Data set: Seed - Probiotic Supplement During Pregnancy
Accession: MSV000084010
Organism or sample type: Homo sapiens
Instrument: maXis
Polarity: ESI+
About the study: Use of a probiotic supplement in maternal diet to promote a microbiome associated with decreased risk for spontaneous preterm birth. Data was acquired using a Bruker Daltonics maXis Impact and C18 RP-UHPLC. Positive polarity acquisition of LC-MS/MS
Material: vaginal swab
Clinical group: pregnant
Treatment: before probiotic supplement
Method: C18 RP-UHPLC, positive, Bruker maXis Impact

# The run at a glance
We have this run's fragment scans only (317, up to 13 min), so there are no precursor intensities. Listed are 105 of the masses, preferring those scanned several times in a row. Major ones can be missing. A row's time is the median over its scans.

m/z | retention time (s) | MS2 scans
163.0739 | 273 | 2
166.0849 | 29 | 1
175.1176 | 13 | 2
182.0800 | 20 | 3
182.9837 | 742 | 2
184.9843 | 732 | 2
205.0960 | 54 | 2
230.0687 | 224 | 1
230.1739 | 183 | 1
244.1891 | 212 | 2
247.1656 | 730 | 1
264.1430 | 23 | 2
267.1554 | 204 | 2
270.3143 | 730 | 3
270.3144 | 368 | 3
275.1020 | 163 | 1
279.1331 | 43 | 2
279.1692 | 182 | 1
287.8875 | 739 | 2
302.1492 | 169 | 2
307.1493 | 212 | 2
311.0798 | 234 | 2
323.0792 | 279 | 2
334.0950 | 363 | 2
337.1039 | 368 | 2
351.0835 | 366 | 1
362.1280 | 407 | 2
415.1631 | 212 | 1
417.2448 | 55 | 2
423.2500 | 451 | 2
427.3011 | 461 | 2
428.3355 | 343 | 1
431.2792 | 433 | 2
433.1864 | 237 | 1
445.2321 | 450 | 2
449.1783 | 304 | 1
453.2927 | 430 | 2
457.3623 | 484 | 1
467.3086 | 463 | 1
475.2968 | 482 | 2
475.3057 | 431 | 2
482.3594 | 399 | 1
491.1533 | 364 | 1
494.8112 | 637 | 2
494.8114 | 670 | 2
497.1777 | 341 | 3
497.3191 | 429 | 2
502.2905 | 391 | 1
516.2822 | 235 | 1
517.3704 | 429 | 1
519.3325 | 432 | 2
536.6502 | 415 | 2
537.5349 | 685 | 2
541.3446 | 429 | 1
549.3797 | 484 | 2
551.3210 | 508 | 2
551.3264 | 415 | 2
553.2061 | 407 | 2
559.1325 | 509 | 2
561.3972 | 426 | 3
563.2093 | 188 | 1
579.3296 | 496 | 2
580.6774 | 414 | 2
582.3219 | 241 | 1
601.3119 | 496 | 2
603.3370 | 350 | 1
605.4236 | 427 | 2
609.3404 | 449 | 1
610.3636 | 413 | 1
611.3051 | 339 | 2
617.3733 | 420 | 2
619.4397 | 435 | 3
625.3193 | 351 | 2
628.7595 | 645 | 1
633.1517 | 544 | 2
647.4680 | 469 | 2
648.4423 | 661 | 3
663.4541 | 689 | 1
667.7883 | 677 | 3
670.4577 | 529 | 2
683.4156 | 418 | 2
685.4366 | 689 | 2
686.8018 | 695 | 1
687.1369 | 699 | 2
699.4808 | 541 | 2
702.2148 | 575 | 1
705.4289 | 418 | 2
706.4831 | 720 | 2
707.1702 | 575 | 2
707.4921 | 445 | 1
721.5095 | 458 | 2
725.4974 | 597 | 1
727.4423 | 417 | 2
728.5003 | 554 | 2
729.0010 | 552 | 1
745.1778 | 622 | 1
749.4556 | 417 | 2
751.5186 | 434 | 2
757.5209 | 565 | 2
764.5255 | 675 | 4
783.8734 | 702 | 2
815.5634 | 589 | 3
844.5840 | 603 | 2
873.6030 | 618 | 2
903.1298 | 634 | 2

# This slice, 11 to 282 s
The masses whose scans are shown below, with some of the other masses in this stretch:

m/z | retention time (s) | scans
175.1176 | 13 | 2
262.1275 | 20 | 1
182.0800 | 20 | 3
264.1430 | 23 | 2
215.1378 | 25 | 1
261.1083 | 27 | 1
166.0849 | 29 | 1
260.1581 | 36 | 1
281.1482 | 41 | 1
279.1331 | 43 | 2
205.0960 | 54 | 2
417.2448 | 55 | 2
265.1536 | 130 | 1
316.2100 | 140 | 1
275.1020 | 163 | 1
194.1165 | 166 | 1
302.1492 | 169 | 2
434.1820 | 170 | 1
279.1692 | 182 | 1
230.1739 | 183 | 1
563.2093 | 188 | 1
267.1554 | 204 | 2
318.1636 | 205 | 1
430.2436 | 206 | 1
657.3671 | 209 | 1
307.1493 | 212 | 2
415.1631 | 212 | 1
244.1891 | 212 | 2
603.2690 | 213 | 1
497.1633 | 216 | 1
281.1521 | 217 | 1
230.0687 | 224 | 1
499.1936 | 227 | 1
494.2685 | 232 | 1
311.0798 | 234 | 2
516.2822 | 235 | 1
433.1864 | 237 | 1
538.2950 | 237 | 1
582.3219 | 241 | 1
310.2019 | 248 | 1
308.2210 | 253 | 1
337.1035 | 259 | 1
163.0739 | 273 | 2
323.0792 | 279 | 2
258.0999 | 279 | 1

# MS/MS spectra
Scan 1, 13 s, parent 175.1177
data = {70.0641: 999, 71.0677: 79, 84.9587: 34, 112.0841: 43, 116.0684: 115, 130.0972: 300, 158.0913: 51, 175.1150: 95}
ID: [M+H]+ of C6H14N4O2, probably Arginine, NC(N)=NCCCC(N)C(=O)O. Class: Carboxylic acids and derivatives.
Chance of each structure for C6H14N4O2 [M+H]+:
- Arginine, NC(N)=NCCCC(N)C(=O)O, p=0.85
- none of these, p=0.15
Fragment ions:
- m/z 70.0641 C4H8N+
- m/z 112.0841 C5H10N3+
- m/z 130.0972 C5H12N3O+
- m/z 158.0913 C6H12N3O2+

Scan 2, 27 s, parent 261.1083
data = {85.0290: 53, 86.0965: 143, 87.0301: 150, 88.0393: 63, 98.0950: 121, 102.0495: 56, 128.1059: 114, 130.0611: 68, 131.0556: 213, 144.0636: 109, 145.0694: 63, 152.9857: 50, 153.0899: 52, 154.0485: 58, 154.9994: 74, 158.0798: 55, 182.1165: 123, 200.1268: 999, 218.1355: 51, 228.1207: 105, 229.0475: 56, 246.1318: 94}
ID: Low-mass fragments fit 98.0950 C6H12N+, 88.0393 C3H6NO2+, 86.0965 C5H12N+, 85.0290 C4H5O2+.

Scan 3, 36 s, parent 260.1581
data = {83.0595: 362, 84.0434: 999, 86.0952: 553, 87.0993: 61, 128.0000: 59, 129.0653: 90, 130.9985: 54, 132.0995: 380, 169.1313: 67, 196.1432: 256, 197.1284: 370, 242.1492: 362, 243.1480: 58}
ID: [M+H]+ of C11H21N3O4; a weak lead is Gln-Leu, CC(C)CC(NC(=O)C(N)CCC(N)=O)C(=O)O or something close to it. Class: Carboxylic acids and derivatives.
Fragment ions:
- m/z 83.0595 C4H7N2+
- m/z 84.0434 C4H6NO+
- m/z 86.0952 C5H12N+
- m/z 129.0653 C5H9N2O2+
- m/z 132.0995 C6H14NO2+
- m/z 169.1313 C9H17N2O+
- m/z 196.1432 C10H18N3O+
- m/z 197.1284 C10H17N2O2+
- m/z 242.1492 C11H20N3O3+

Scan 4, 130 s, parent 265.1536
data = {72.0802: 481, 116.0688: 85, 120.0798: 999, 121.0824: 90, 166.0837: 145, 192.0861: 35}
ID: C14H21N2O3+; most likely C14H20N2O3 as [M+H]+. No structure assigned. Class: Carboxylic acids and derivatives.
Chance of each structure for C14H20N2O3 [M+H]+:
- Valylphenylalanine, CC(C)C(N)C(=O)NC(Cc1ccccc1)C(=O)O, p=0.10
- none of these, p=0.90
Fragment ions:
- m/z 72.0802 C4H10N+
- m/z 116.0688 C5H10NO2+
- m/z 120.0798 C8H10N+
- m/z 166.0837 C9H12NO2+

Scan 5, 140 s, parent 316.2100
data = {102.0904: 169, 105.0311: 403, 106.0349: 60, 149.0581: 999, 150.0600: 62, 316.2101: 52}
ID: A weak lead: CAR 9:1;O, C16H29NO5, [M+H]+. This scan alone may not settle the call.
Fragment ions:
- m/z 102.0904 C5H12NO+
- m/z 105.0311 C7H5O+
- m/z 149.0581 C9H9O2+
- m/z 316.2101 precursor

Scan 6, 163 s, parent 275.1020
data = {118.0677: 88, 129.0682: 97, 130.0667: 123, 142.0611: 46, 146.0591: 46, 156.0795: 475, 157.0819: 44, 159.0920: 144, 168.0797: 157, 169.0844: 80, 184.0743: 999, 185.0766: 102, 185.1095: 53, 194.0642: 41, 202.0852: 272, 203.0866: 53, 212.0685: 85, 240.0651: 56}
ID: Tentative formulas, best first: C14H15N2O4+, score 0.63. The first would be C14H14N2O4 as [M+H]+. Under C14H15N2O4+: assigned product ions: 240.0651 C14H10NO3+, 212.0685 C13H10NO2+, 202.0852 C12H12NO2+, 168.0797 C12H10N+, 159.0920 C10H11N2+, 156.0795 C11H10N+, 146.0591 C9H8NO+, 129.0682 C10H9+.

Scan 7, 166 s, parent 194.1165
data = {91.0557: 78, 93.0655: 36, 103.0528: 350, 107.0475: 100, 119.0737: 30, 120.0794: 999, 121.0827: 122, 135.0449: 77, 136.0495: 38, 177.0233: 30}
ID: [M+H]+ of C11H15NO2; best candidate, uncertain: Ethyl L-phenylalanate, CCOC(=O)C(N)Cc1ccccc1. Class: Carboxylic acids and derivatives.
Chance of each structure for C11H15NO2 [M+H]+:
- Ethyl L-phenylalanate, CCOC(=O)C(N)Cc1ccccc1, p=0.63
- none of these, p=0.37
Fragment ions:
- m/z 103.0528 C8H7+
- m/z 107.0475 C7H7O+
- m/z 120.0794 C8H10N+

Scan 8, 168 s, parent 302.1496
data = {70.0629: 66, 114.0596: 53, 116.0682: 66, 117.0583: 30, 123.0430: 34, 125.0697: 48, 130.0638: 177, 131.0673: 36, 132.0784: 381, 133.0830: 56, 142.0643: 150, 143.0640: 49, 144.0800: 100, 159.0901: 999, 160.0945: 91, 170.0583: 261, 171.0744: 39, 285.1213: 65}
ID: [M+H]+ of C16H19N3O3; probably trp-pro, NC(Cc1c[nH]c2ccccc12)C(=O)N1CCCC1C(=O)O or a near isomer. Class: Carboxylic acids and derivatives.
Fragment ions:
- m/z 70.0629 C4H8N+
- m/z 116.0682 C5H10NO2+
- m/z 125.0697 C6H9N2O+
- m/z 130.0638 C9H8N+
- m/z 132.0784 C9H10N+
- m/z 142.0643 C10H8N+
- m/z 144.0800 C10H10N+
- m/z 159.0901 C10H11N2+
- m/z 170.0583 C11H8NO+
- m/z 285.1213 C16H17N2O3+

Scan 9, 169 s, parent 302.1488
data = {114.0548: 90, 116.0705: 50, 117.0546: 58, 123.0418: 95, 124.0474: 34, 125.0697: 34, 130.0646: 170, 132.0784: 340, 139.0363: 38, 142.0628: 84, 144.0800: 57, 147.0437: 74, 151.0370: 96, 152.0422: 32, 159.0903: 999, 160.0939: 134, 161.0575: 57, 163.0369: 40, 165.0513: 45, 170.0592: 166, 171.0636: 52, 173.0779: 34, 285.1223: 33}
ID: [M+H]+ of C16H19N3O3; probably trp-pro, NC(Cc1c[nH]c2ccccc12)C(=O)N1CCCC1C(=O)O or a near isomer. Class: Carboxylic acids and derivatives.
Fragment ions:
- m/z 114.0548 C5H8NO2+
- m/z 116.0705 C5H10NO2+
- m/z 117.0546 C5H9O3+
- m/z 130.0646 C9H8N+
- m/z 132.0784 C9H10N+
- m/z 142.0628 C10H8N+
- m/z 144.0800 C10H10N+
- m/z 147.0437 C9H7O2+
- m/z 151.0370 C8H7O3+
- m/z 159.0903 C10H11N2+
- m/z 161.0575 C10H9O2+
- m/z 163.0369 C9H7O3+
- m/z 170.0592 C11H8NO+

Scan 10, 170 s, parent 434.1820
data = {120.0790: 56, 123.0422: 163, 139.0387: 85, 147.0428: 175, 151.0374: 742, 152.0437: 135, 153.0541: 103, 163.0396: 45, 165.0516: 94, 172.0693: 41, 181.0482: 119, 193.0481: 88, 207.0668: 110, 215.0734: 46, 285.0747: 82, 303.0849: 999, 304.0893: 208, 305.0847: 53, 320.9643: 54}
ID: Tentative composition C22H28NO8+.
Fragment ions:
- m/z 120.0790 C8H10N+
- m/z 123.0422 C7H7O2+
- m/z 139.0387 C7H7O3+
- m/z 147.0428 C9H7O2+
- m/z 151.0374 C8H7O3+
- m/z 153.0541 C8H9O3+
- m/z 165.0516 C9H9O3+
- m/z 181.0482 C9H9O4+
- m/z 193.0481 C10H9O4+
- m/z 215.0734 C6H15O8+
- m/z 285.0747 C16H13O5+
- m/z 303.0849 C16H15O6+

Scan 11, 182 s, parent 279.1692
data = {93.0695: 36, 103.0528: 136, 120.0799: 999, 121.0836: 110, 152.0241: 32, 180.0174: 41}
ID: [M+H]+ of C15H22N2O3; a weak lead is 2-[[(2S)-2-amino-3-phenylpropanoyl]amino]hexanoic acid, CCCCC(NC(=O)C(N)Cc1ccccc1)C(=O)O or something close to it. Class: Carboxylic acids and derivatives.
Fragment ions:
- m/z 103.0528 C8H7+
- m/z 120.0799 C8H10N+

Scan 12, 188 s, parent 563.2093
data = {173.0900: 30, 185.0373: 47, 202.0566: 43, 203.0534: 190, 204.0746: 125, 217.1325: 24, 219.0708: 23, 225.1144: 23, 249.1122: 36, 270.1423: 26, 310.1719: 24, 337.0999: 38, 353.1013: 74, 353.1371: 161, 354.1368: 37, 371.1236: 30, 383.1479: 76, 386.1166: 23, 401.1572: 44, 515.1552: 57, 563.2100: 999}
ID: Tentative composition C26H36NaO12+.
Fragment ions:
- m/z 203.0534 C8H11O6+
- m/z 249.1122 C14H17O4+
- m/z 337.0999 C18H18NaO5+
- m/z 563.2100 precursor

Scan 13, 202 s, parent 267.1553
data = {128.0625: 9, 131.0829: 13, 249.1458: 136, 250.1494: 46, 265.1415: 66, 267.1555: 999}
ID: [M+Na]+ of C13H24O4; a weak lead is Brassylic acid, O=C(O)CCCCCCCCCCCC(=O)O or something close to it.
Chance of each structure for C13H24O4 [M+Na]+:
- Brassylic acid, O=C(O)CCCCCCCCCCCC(=O)O, p=0.40
- 7-Megastigmene-3,5,6,9-tetraol, CC(O)C=CC1(O)C(C)(C)CC(O)CC1(C)O, p=0.03
- none of these, p=0.57
Fragment ions:
- m/z 249.1458 C13H22NaO3+
- m/z 267.1555 precursor

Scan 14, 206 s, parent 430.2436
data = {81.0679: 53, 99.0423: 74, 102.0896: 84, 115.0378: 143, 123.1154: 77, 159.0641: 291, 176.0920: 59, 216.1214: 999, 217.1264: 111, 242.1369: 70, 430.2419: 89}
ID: [M+H]+ of C21H35NO8, probably COC(=O)CCC(=O)OCCN1C(C)(C)CC(OC(=O)CCC(=O)OC)CC1(C)C. Class: Carboxylic acids and derivatives.
Chance of each structure for C21H35NO8 [M+H]+:
- COC(=O)CCC(=O)OCCN1C(C)(C)CC(OC(=O)CCC(=O)OC)CC1(C)C, p=0.78
- none of these, p=0.22
Fragment ions:
- m/z 81.0679 C6H9+
- m/z 99.0423 C5H7O2+
- m/z 102.0896 C5H12NO+
- m/z 115.0378 C5H7O3+
- m/z 123.1154 C9H15+
- m/z 159.0641 C7H11O4+
- m/z 176.0920 C7H14NO4+
- m/z 216.1214 C10H18NO4+
- m/z 242.1369 C12H20NO4+
- m/z 430.2419 precursor

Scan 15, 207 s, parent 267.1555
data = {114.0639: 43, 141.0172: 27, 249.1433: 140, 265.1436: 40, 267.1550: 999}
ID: [M+Na]+ of C13H24O4; a weak lead is Brassylic acid, O=C(O)CCCCCCCCCCCC(=O)O or something close to it. This scan alone may not settle the call.
Chance of each structure for C13H24O4 [M+Na]+:
- Brassylic acid, O=C(O)CCCCCCCCCCCC(=O)O, p=0.36
- 7-Megastigmene-3,5,6,9-tetraol, CC(O)C=CC1(O)C(C)(C)CC(O)CC1(C)O, p=0.03
- none of these, p=0.61
Fragment ions:
- m/z 249.1433 C13H22NaO3+
- m/z 267.1550 precursor

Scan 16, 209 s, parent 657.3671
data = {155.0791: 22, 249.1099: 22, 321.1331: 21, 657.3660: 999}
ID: [M+Na]+ of C28H58O15, probably HO-PEG14-OH, OCCOCCOCCOCCOCCOCCOCCOCCOCCOCCOCCOCCOCCOCCO. Class: Organooxygen compounds. This ion alone may not settle the call.
Fragment ions:
- m/z 321.1331 C17H21O6+
- m/z 657.3660 precursor

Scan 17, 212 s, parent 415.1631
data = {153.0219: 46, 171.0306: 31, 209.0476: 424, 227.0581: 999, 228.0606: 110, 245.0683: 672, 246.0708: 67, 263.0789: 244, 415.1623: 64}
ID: Probably not a sample metabolite as such: calcium adduct ion, CaC18H31O8+. This scan alone may not settle the call.

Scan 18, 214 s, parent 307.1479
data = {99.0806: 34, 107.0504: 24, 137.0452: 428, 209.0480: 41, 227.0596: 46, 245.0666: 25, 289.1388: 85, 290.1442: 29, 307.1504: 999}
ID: Tentative composition C15H24NaO5+. This scan alone may not settle the call.
Fragment ions:
- m/z 99.0806 C6H11O+
- m/z 137.0452 C4H9O5+
- m/z 289.1388 C15H22NaO4+
- m/z 307.1504 precursor

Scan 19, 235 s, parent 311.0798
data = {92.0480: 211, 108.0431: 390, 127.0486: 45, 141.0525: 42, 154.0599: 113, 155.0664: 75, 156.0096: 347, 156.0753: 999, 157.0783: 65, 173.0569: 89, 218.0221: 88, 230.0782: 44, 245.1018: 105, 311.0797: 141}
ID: [M+H]+ of C12H14N4O4S, probably Sulfadimethoxine, COc1cc(NS(=O)(=O)c2ccc(N)cc2)nc(OC)n1. Class: Benzene and substituted derivatives.
Chance of each structure for C12H14N4O4S [M+H]+:
- Sulfadimethoxine, COc1cc(NS(=O)(=O)c2ccc(N)cc2)nc(OC)n1, p=0.79
- sulphamoprine, COc1cc(OC)nc(NS(=O)(=O)c2ccc(N)cc2)n1, p=0.09
- Sulfadoxine, COc1ncnc(NS(=O)(=O)c2ccc(N)cc2)c1OC, p=0.05
- none of these, p=0.07
Fragment ions:
- m/z 92.0480 C6H6N+
- m/z 108.0431 C6H6NO+
- m/z 127.0486 C5H7N2O2+
- m/z 141.0525 C7H9O3+
- m/z 154.0599 C6H8N3O2+
- m/z 156.0096 C6H6NO2S+
- m/z 156.0753 C6H10N3O2+
- m/z 218.0221 C6H8N3O4S+
- m/z 245.1018 C12H13N4O2+
- m/z 311.0797 precursor

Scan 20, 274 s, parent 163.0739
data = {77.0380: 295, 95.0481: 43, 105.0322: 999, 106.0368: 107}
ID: Ion formula C10H11O2+; adduct and structure open. This scan alone may not settle the call.
Chance of each structure:
- Benzoylacetone, CC(=O)CC(=O)c1ccccc1 as [M+H]+, p=0.28
- 2-hydroxypropyl benzoate, CC(O)COC(=O)c1ccccc1 as [M+H-H2O]+, p=0.04
- Allyl benzoate, C=CCOC(=O)c1ccccc1 as [M+H]+, p=0.03
- none of these, p=0.65
Fragment ions:
- m/z 77.0380 C6H5+
- m/z 95.0481 C6H7O+
- m/z 105.0322 C7H5O+

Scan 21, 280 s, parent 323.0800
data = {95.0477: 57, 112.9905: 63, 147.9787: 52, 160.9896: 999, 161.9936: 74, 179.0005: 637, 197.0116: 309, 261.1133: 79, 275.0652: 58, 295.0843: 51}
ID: Reads as metal adduct ion.

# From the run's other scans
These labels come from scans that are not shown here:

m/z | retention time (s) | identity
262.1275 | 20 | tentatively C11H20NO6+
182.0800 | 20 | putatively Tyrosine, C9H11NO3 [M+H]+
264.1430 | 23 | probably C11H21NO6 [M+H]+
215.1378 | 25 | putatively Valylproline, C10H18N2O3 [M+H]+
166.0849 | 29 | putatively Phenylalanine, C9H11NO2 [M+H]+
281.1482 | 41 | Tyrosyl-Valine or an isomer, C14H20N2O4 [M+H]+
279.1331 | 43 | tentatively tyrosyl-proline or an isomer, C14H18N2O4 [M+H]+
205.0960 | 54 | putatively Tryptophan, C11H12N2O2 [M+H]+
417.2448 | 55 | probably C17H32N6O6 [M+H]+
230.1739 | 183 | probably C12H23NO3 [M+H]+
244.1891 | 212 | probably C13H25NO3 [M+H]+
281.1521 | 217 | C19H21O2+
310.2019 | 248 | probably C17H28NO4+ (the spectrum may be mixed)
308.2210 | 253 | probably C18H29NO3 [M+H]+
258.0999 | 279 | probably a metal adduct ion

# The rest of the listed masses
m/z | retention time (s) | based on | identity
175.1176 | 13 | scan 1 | likely Arginine, C6H14N4O2 [M+H]+
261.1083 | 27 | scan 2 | unknown
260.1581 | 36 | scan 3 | tentatively Gln-Leu or an isomer, C11H21N3O4 [M+H]+
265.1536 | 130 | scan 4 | probably C14H20N2O3 [M+H]+
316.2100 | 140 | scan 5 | tentatively CAR 9:1;O, C16H29NO5 [M+H]+
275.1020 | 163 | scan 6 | unknown
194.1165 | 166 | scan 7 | tentatively Ethyl L-phenylalanate, C11H15NO2 [M+H]+
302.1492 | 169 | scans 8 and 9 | likely trp-pro or an isomer, C16H19N3O3 [M+H]+
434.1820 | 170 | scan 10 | tentatively C22H28NO8+
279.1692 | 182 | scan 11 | tentatively 2-[[(2S)-2-amino-3-phenylpropanoyl]amino]hexanoic acid or an isomer, C15H22N2O3 [M+H]+
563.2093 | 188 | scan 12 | tentatively C26H36NaO12+
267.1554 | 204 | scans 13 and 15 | tentatively Brassylic acid or an isomer, C13H24O4 [M+Na]+, usually a lab contaminant
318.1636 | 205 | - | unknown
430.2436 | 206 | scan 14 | likely COC(=O)CCC(=O)OCCN1C(C)(C)CC(OC(=O)CCC(=O)OC)CC1(C)C, C21H35NO8 [M+H]+, usually a lab contaminant
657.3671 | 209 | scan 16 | likely HO-PEG14-OH, C28H58O15 [M+Na]+, usually a lab contaminant
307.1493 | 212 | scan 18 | tentatively C15H24NaO5+
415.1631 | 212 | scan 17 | probably a calcium adduct ion
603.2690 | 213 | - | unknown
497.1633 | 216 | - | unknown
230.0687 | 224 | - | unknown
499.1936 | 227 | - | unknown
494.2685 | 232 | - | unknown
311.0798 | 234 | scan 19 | likely Sulfadimethoxine, C12H14N4O4S [M+H]+, often an added standard
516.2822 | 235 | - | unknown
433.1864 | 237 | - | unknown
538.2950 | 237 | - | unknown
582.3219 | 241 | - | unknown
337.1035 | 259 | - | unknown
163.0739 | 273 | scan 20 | probably C10H11O2+
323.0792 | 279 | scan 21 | probably a metal adduct ion